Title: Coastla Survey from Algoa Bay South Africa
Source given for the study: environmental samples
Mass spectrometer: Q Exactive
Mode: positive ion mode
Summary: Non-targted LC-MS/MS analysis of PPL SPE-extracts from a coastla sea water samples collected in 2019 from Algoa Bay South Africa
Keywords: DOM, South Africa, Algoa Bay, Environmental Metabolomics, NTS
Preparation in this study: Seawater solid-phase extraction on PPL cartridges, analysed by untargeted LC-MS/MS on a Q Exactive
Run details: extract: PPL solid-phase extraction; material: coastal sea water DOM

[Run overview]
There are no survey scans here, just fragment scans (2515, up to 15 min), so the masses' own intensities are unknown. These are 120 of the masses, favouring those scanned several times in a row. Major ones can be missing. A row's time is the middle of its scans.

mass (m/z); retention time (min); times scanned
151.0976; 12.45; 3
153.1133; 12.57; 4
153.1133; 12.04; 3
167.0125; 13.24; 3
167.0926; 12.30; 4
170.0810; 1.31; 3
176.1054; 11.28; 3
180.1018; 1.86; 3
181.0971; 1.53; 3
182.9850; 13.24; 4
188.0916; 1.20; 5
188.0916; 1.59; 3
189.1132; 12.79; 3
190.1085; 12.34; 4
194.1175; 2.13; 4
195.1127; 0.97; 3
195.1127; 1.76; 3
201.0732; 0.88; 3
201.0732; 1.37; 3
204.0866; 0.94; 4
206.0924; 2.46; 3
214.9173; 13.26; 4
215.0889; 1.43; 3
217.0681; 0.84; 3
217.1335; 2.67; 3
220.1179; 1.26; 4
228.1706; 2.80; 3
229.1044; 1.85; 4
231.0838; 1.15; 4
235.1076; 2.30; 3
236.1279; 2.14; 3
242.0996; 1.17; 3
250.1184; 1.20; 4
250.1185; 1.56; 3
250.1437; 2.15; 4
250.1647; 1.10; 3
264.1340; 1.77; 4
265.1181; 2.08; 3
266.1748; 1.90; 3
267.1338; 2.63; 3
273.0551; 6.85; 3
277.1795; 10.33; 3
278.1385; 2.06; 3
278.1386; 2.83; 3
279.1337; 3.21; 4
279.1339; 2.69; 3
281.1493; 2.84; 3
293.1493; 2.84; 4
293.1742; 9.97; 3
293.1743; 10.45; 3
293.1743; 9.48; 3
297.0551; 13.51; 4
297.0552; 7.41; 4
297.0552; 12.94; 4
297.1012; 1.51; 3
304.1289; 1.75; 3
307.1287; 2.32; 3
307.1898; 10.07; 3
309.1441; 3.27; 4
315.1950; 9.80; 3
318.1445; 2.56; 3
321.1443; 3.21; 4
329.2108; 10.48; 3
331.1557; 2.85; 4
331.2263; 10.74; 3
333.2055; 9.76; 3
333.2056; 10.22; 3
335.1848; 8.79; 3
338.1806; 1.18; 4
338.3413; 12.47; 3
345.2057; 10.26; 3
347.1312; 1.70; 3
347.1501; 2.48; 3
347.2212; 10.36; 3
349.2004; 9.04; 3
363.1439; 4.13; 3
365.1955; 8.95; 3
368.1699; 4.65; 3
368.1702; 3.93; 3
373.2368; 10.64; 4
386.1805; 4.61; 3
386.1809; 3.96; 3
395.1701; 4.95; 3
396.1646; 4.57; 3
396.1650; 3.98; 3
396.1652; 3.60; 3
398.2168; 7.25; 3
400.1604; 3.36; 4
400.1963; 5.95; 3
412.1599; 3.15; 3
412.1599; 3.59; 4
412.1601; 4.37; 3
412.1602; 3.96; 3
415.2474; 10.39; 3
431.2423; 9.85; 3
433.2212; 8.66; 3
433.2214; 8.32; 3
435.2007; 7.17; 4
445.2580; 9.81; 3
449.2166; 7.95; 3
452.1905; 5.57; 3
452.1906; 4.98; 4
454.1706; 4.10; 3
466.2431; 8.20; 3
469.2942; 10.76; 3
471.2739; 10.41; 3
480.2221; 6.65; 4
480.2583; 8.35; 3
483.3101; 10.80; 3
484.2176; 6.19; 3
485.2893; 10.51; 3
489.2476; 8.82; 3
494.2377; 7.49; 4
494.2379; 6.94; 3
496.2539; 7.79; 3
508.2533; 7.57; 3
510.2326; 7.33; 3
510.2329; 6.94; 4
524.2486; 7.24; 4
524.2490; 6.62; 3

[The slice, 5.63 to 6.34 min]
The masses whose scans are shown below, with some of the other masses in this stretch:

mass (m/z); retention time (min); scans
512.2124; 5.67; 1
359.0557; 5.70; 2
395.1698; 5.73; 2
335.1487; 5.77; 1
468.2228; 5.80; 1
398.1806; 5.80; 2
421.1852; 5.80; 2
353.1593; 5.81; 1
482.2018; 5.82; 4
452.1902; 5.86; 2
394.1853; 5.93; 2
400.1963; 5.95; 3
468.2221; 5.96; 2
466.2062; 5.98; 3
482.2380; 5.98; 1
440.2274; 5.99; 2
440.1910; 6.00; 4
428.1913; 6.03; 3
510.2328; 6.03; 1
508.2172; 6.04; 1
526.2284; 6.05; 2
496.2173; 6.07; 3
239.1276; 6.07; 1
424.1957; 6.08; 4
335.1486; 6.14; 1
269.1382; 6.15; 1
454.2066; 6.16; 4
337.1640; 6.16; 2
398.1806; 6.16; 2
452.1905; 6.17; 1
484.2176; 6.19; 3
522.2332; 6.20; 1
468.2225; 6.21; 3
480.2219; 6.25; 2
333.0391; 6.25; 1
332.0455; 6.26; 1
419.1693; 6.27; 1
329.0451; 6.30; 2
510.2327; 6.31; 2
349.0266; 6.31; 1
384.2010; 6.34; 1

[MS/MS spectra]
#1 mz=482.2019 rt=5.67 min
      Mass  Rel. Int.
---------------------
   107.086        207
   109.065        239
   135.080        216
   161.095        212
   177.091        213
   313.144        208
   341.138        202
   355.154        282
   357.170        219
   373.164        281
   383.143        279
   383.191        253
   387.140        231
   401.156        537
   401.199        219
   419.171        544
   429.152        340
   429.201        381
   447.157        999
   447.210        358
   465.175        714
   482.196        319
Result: Composition C23H32NO10+; not identified further.
Annotated peaks: 429.201 C20H31NO9+•; 419.171 C22H27O8+ (CH5NO2 lost); 373.164 C21H25O6+; 357.170 C21H25O5+; 355.154 C21H23O5+; 341.138 C20H21O5+; 313.144 C19H21O4+; 177.091 C11H13O2+; 109.065 C7H9O+; 107.086 C8H11+

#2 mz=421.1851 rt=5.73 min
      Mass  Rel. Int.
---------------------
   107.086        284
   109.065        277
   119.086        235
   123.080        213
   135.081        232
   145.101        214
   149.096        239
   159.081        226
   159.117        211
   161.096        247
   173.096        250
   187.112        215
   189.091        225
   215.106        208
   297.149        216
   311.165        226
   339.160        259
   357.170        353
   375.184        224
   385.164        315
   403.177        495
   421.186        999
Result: Composition C22H29O8+; not identified further.
Annotated peaks: 421.186 precursor; 403.177 C22H27O7+ (H2O lost); 357.170 C21H25O5+ (CH2O2 + H2O lost); 339.160 C21H23O4+; 311.165 C20H23O3+; 297.149 C19H21O3+; 215.106 C14H15O2+; 189.091 C12H13O2+; 159.081 C11H11O+; 119.086 C9H11+; 109.065 C7H9O+; 107.086 C8H11+

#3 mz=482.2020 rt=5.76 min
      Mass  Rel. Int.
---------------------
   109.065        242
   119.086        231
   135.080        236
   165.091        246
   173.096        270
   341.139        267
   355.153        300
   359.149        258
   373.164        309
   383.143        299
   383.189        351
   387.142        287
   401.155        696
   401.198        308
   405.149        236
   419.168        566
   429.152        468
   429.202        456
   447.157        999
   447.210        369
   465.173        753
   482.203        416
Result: Ion C23H32NO10+, likely [M+NH4]+ of C23H28O10; structure open.

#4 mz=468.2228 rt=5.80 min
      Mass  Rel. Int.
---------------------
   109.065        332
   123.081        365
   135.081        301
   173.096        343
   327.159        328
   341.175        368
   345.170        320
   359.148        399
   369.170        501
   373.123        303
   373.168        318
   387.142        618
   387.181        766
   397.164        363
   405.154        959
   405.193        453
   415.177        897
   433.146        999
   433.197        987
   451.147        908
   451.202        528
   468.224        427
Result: Ion C23H34NO9+, likely [M+NH4]+ of C23H30O9; structure open.
Annotated peaks: 468.224 precursor; 415.177 C23H27O7+ (2 H2O + NH3 lost); 405.193 C22H29O7+ (CH5NO2 lost); 387.181 C22H27O6+; 369.170 C22H25O5+; 359.148 C20H23O6+; 345.170 C20H25O5+; 341.175 C21H25O4+; 327.159 C20H23O4+; 109.065 C7H9O+

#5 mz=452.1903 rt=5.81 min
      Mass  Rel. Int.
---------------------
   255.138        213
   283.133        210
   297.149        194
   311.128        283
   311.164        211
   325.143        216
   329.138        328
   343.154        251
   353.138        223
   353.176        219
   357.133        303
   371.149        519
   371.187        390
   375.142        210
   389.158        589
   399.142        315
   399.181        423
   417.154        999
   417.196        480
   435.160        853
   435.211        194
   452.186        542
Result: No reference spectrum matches. Formula: undetermined. Mass differences fit H2O + NH3 to 417.154.

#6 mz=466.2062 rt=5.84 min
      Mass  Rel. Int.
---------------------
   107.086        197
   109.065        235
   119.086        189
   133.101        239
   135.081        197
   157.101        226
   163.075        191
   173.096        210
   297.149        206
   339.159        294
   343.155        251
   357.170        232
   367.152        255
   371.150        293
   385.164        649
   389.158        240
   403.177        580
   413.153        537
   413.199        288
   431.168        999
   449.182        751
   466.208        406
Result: Ion C23H32NO9+, likely [M+NH4]+ of C23H28O9; structure open.
Annotated peaks: 466.208 precursor; 449.182 C23H29O9+ (NH3 lost); 403.177 C22H27O7+ (CH5NO2 lost); 371.150 C21H23O6+; 357.170 C21H25O5+; 343.155 C20H23O5+; 339.159 C21H23O4+; 297.149 C19H21O3+; 163.075 C10H11O2+; 119.086 C9H11+; 109.065 C7H9O+; 107.086 C8H11+

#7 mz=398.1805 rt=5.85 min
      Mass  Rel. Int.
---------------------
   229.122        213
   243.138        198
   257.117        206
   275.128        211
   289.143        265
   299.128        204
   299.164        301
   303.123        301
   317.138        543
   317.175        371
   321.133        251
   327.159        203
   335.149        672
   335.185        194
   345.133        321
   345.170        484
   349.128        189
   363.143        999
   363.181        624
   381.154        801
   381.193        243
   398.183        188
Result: Ion C19H28NO8+, likely [M+NH4]+ of C19H24O8; structure open.
Annotated peaks: 398.183 precursor; 381.154 C19H25O8+ (NH3 lost); 349.128 C18H21O7+; 335.149 C18H23O6+ (CH5NO2 lost); 321.133 C17H21O6+ (C2H7NO2 lost); 317.138 C18H21O5+; 303.123 C17H19O5+; 299.128 C18H19O4+; 289.143 C17H21O4+; 275.128 C16H19O4+; 257.117 C16H17O3+; 243.138 C16H19O2+; 229.122 C15H17O2+

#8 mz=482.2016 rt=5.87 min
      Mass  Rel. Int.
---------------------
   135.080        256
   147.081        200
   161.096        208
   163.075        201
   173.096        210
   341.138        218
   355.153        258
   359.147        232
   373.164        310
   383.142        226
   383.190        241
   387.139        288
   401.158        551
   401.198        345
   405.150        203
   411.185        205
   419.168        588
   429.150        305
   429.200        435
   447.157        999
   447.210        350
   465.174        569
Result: Composition C23H32NO10+; not identified further.
Annotated peaks: 429.200 C20H31NO9+•; 373.164 C21H25O6+; 355.153 C21H23O5+; 341.138 C20H21O5+; 163.075 C10H11O2+; 147.081 C10H11O+

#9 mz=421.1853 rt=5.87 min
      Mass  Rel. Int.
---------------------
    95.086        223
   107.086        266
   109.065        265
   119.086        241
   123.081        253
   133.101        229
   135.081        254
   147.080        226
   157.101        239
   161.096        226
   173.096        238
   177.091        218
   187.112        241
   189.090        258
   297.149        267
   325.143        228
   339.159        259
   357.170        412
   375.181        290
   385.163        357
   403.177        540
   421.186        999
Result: Ion C22H29O8+, likely [M+H]+ of C22H28O8; structure open.
Annotated peaks: 421.186 precursor; 403.177 C22H27O7+ (H2O lost); 375.181 C21H27O6+ (CH2O2 lost); 357.170 C21H25O5+ (CH2O2 + H2O lost); 339.159 C21H23O4+; 325.143 C20H21O4+; 297.149 C19H21O3+; 177.091 C11H13O2+; 147.080 C10H11O+; 119.086 C9H11+; 109.065 C7H9O+; 107.086 C8H11+; 95.086 C7H11+
Chance of each structure for C22H28O8 [M+H]+: 10% CC1CC12C(=O)C1=C(C(=O)C2O)C2(C)CCCC(C)(CC(=O)O)C2C(O)C1OC=O; 90% none of these

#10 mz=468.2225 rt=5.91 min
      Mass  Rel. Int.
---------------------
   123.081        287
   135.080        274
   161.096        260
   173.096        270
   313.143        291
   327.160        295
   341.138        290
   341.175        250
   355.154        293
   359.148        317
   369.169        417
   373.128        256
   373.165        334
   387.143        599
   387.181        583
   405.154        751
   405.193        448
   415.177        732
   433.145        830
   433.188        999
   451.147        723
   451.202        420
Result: Ion C23H34NO9+, likely [M+NH4]+ of C23H30O9; structure open. This scan alone may not settle the call.
Annotated peaks: 433.188 C23H29O8+ (H2O + NH3 lost); 415.177 C23H27O7+ (2 H2O + NH3 lost); 405.193 C22H29O7+ (CH5NO2 lost); 387.181 C22H27O6+; 373.165 C21H25O6+; 369.169 C22H25O5+; 355.154 C21H23O5+; 341.175 C21H25O4+; 341.138 C20H21O5+; 327.160 C20H23O4+

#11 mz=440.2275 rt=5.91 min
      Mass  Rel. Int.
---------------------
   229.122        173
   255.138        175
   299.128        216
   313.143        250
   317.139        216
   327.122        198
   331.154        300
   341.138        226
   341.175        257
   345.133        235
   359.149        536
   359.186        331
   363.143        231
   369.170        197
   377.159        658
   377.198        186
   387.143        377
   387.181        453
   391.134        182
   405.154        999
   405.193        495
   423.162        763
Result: Ion C22H34NO8+, likely [M+NH4]+ of C22H30O8; structure open.
Annotated peaks: 405.193 C22H29O7+ (H2O + NH3 lost); 387.181 C22H27O6+ (2 H2O + NH3 lost); 377.198 C21H29O6+ (CH5NO2 lost); 377.159 C20H25O7+; 369.170 C22H25O5+; 363.143 C19H23O7+; 359.186 C21H27O5+; 359.149 C20H23O6+; 345.133 C19H21O6+; 341.175 C21H25O4+; 341.138 C20H21O5+; 331.154 C19H23O5+; 327.122 C19H19O5+; 313.143 C19H21O4+; 229.122 C15H17O2+

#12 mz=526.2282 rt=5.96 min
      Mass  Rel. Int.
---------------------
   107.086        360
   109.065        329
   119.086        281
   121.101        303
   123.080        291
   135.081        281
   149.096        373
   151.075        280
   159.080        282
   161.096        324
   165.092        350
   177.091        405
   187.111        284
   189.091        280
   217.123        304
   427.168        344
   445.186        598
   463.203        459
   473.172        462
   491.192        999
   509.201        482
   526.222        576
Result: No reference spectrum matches. Formula: undetermined. Mass differences fit H2O + NH3 to 491.192. Low-mass fragments fit 165.092 C10H13O2+, 119.086 C9H11+, 109.065 C7H9O+, 107.086 C8H11+.

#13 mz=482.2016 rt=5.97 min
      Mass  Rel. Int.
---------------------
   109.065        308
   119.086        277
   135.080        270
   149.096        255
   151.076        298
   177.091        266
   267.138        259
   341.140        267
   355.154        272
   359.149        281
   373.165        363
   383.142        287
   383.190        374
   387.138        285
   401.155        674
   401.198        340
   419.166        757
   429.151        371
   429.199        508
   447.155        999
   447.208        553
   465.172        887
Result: Composition C23H32NO10+; not identified further.
Annotated peaks: 429.199 C20H31NO9+•; 373.165 C21H25O6+; 359.149 C20H23O6+; 355.154 C21H23O5+; 341.140 C20H21O5+; 267.138 C18H19O2+; 177.091 C11H13O2+; 151.076 C9H11O2+; 119.086 C9H11+; 109.065 C7H9O+

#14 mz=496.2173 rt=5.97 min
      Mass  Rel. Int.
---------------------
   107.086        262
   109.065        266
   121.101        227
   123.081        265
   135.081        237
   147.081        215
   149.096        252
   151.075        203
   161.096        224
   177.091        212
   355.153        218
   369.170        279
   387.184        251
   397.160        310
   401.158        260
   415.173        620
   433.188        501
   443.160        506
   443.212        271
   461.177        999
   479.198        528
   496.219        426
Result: Ion C24H34NO10+, likely [M+NH4]+ of C24H30O10; structure open.
Annotated peaks: 496.219 precursor; 433.188 C23H29O8+ (CH5NO2 lost); 369.170 C22H25O5+; 177.091 C11H13O2+; 151.075 C9H11O2+; 147.081 C10H11O+; 109.065 C7H9O+; 107.086 C8H11+

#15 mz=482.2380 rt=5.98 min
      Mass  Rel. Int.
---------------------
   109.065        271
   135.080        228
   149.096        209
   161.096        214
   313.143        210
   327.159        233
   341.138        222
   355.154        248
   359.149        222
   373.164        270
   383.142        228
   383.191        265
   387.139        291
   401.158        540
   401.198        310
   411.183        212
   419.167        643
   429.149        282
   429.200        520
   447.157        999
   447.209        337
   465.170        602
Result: Composition C24H36NO9+; not identified further.
Annotated peaks: 429.200 C20H31NO9+•; 411.183 C24H27O6+; 401.198 C23H29O6+; 373.164 C21H25O6+; 355.154 C21H23O5+; 109.065 C7H9O+

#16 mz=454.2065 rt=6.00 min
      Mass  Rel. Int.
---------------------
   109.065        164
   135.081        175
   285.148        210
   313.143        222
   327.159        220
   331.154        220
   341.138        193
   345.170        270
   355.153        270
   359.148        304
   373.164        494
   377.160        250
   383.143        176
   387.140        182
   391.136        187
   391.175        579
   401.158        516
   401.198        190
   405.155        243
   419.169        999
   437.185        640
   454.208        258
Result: Ion C22H32NO9+, likely [M+NH4]+ of C22H28O9; structure open. Likely class: Prenol lipids.
Annotated peaks: 454.208 precursor; 405.155 C21H25O8+; 391.175 C21H27O7+ (CH5NO2 lost); 377.160 C20H25O7+ (C2H7NO2 lost); 373.164 C21H25O6+; 359.148 C20H23O6+; 345.170 C20H25O5+; 341.138 C20H21O5+; 331.154 C19H23O5+; 327.159 C20H23O4+; 313.143 C19H21O4+; 285.148 C18H21O3+; 109.065 C7H9O+

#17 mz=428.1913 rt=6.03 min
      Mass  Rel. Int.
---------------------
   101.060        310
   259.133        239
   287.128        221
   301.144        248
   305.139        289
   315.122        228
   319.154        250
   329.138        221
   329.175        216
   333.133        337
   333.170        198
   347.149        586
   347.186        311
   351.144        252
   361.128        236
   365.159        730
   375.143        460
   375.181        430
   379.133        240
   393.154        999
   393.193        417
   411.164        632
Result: Ion C20H30NO9+, likely [M+NH4]+ of C20H26O9; structure open.
Annotated peaks: 365.159 C19H25O7+ (CH5NO2 lost); 361.128 C19H21O7+; 351.144 C18H23O7+ (C2H7NO2 lost); 347.149 C19H23O6+; 333.170 C19H25O5+ (CH5NO4 lost); 333.133 C18H21O6+; 329.138 C19H21O5+; 319.154 C18H23O5+; 315.122 C18H19O5+; 305.139 C17H21O5+; 301.144 C18H21O4+; 287.128 C17H19O4+; 259.133 C16H19O3+; 101.060 C5H9O2+

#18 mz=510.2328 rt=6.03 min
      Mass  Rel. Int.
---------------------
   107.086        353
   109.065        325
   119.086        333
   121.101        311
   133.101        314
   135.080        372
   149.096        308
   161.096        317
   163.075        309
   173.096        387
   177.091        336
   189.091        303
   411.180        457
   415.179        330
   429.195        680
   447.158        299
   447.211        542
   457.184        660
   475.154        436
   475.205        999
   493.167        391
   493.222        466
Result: Composition C25H36NO10+; not identified further.
Annotated peaks: 447.211 C20H33NO10+•; 411.180 C24H27O6+; 189.091 C12H13O2+; 177.091 C11H13O2+; 163.075 C10H11O2+; 119.086 C9H11+; 109.065 C7H9O+; 107.086 C8H11+

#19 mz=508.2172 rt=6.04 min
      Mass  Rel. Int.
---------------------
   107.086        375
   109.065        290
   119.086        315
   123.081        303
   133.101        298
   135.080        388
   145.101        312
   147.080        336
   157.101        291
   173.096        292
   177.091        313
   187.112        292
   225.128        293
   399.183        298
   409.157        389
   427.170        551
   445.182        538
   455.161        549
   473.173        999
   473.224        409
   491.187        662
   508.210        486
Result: Ion C25H34NO10+, likely [M+NH4]+ of C25H30O10; structure open.
Annotated peaks: 225.128 C16H17O+; 177.091 C11H13O2+; 147.080 C10H11O+; 119.086 C9H11+; 109.065 C7H9O+; 107.086 C8H11+

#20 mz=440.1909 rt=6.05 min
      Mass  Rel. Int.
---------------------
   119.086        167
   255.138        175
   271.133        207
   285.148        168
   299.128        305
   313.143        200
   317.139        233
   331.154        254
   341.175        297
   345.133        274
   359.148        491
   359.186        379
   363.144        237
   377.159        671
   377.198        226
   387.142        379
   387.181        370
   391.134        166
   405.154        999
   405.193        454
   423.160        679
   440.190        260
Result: Ion C21H30NO9+, likely [M+NH4]+ of C21H26O9; structure open.
Annotated peaks: 440.190 precursor; 377.159 C20H25O7+ (CH5NO2 lost); 363.144 C19H23O7+ (C2H7NO2 lost); 345.133 C19H21O6+; 331.154 C19H23O5+; 317.139 C18H21O5+; 313.143 C19H21O4+; 299.128 C18H19O4+; 285.148 C18H21O3+; 271.133 C17H19O3+; 255.138 C17H19O2+; 119.086 C9H11+

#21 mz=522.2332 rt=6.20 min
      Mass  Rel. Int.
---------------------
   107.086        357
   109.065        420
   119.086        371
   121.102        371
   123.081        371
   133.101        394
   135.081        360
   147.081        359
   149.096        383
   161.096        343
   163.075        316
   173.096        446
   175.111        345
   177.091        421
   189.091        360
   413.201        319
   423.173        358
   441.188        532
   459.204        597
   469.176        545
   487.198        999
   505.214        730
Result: Ion formula probably C26H36NO10+.
Annotated peaks: 487.198 C26H31O9+ (H2O + NH3 lost); 459.204 C25H31O8+ (CH5NO2 lost); 189.091 C12H13O2+; 177.091 C11H13O2+; 175.111 C12H15O+; 163.075 C10H11O2+; 147.081 C10H11O+; 119.086 C9H11+; 109.065 C7H9O+; 107.086 C8H11+

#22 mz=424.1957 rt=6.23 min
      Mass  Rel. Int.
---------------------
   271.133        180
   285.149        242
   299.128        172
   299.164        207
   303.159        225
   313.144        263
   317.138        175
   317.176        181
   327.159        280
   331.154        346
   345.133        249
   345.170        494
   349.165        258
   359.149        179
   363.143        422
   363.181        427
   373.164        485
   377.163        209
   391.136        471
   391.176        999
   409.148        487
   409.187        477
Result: Likely metal adduct ion.

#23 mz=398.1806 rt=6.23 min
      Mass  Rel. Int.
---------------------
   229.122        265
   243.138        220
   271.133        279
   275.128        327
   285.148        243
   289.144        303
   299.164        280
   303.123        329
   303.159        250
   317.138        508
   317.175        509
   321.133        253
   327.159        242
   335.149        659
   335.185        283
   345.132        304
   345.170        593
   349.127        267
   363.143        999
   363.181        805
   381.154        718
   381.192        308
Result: Ion C19H28NO8+, likely [M+NH4]+ of C19H24O8; structure open.
Annotated peaks: 335.149 C18H23O6+ (CH5NO2 lost); 321.133 C17H21O6+ (C2H7NO2 lost); 317.138 C18H21O5+; 303.159 C18H23O4+ (CH5NO4 lost); 303.123 C17H19O5+; 289.144 C17H21O4+; 285.148 C18H21O3+; 275.128 C16H19O4+; 271.133 C17H19O3+; 243.138 C16H19O2+; 229.122 C15H17O2+

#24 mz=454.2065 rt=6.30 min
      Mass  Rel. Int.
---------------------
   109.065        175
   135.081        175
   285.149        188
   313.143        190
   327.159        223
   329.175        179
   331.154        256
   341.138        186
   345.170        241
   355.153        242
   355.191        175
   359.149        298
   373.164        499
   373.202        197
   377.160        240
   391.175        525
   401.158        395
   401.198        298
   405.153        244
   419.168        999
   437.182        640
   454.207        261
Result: Ion C22H32NO9+, likely [M+NH4]+ of C22H28O9; structure open.
Annotated peaks: 454.207 precursor; 437.182 C22H29O9+ (NH3 lost); 391.175 C21H27O7+ (CH5NO2 lost); 377.160 C20H25O7+ (C2H7NO2 lost); 373.164 C21H25O6+; 359.149 C20H23O6+; 355.153 C21H23O5+; 345.170 C20H25O5+; 341.138 C20H21O5+; 331.154 C19H23O5+; 329.175 C20H25O4+; 327.159 C20H23O4+; 313.143 C19H21O4+; 285.149 C18H21O3+; 109.065 C7H9O+

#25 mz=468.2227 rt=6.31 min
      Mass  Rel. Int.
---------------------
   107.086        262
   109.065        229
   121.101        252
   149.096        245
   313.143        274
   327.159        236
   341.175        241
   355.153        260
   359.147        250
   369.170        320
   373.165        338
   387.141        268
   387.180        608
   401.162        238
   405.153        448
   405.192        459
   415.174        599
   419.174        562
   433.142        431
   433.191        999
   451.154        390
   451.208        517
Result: Ion C23H34NO9+, likely [M+NH4]+ of C23H30O9; structure open.
Annotated peaks: 405.192 C22H29O7+ (CH5NO2 lost); 387.180 C22H27O6+; 373.165 C21H25O6+; 369.170 C22H25O5+; 355.153 C21H23O5+; 341.175 C21H25O4+; 327.159 C20H23O4+; 109.065 C7H9O+; 107.086 C8H11+

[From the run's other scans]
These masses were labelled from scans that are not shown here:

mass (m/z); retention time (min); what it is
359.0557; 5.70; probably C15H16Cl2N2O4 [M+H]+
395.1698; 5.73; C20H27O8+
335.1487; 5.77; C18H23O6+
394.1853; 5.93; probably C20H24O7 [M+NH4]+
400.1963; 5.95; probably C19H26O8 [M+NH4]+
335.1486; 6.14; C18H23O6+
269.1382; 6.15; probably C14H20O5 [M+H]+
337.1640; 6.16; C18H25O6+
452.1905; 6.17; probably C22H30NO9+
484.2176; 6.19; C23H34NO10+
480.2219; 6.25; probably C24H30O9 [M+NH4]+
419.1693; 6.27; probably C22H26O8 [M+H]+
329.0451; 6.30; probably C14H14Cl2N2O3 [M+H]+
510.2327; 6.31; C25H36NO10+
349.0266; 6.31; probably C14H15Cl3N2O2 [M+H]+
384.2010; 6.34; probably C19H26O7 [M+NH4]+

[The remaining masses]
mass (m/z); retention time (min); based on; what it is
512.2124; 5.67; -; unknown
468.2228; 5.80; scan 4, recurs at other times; probably C23H30O9 [M+NH4]+ (perhaps background, or a peak's tail)
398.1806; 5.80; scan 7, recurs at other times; probably C19H24O8 [M+NH4]+ (perhaps background, or a peak's tail)
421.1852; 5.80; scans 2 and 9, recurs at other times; probably C22H28O8 [M+H]+ (perhaps background, or a peak's tail)
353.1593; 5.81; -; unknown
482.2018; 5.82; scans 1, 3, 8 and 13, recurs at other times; probably C23H28O10 [M+NH4]+ (perhaps background, or a peak's tail)
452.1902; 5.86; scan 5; unknown
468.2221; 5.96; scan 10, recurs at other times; probably C23H30O9 [M+NH4]+ (perhaps background, or a peak's tail)
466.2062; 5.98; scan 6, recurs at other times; probably C23H28O9 [M+NH4]+ (perhaps background, or a peak's tail)
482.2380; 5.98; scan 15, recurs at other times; C24H36NO9+ (perhaps background, or a peak's tail)
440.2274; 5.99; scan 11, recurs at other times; probably C22H30O8 [M+NH4]+ (perhaps background, or a peak's tail)
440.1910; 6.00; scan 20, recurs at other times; probably C21H26O9 [M+NH4]+ (perhaps background, or a peak's tail)
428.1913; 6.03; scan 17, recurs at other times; probably C20H26O9 [M+NH4]+ (perhaps background, or a peak's tail)
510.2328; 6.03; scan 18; C25H36NO10+
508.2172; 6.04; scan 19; probably C25H30O10 [M+NH4]+
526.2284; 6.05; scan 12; unknown
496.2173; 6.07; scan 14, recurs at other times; probably C24H30O10 [M+NH4]+ (perhaps background, or a peak's tail)
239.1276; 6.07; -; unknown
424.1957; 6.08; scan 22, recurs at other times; probably a metal adduct ion (perhaps background, or a peak's tail)
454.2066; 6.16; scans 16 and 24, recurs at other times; probably C22H28O9 [M+NH4]+ (perhaps background, or a peak's tail)
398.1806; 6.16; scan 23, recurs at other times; probably C19H24O8 [M+NH4]+ (perhaps background, or a peak's tail)
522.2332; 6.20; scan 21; tentatively C26H36NO10+
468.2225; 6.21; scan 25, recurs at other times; probably C23H30O9 [M+NH4]+ (perhaps background, or a peak's tail)
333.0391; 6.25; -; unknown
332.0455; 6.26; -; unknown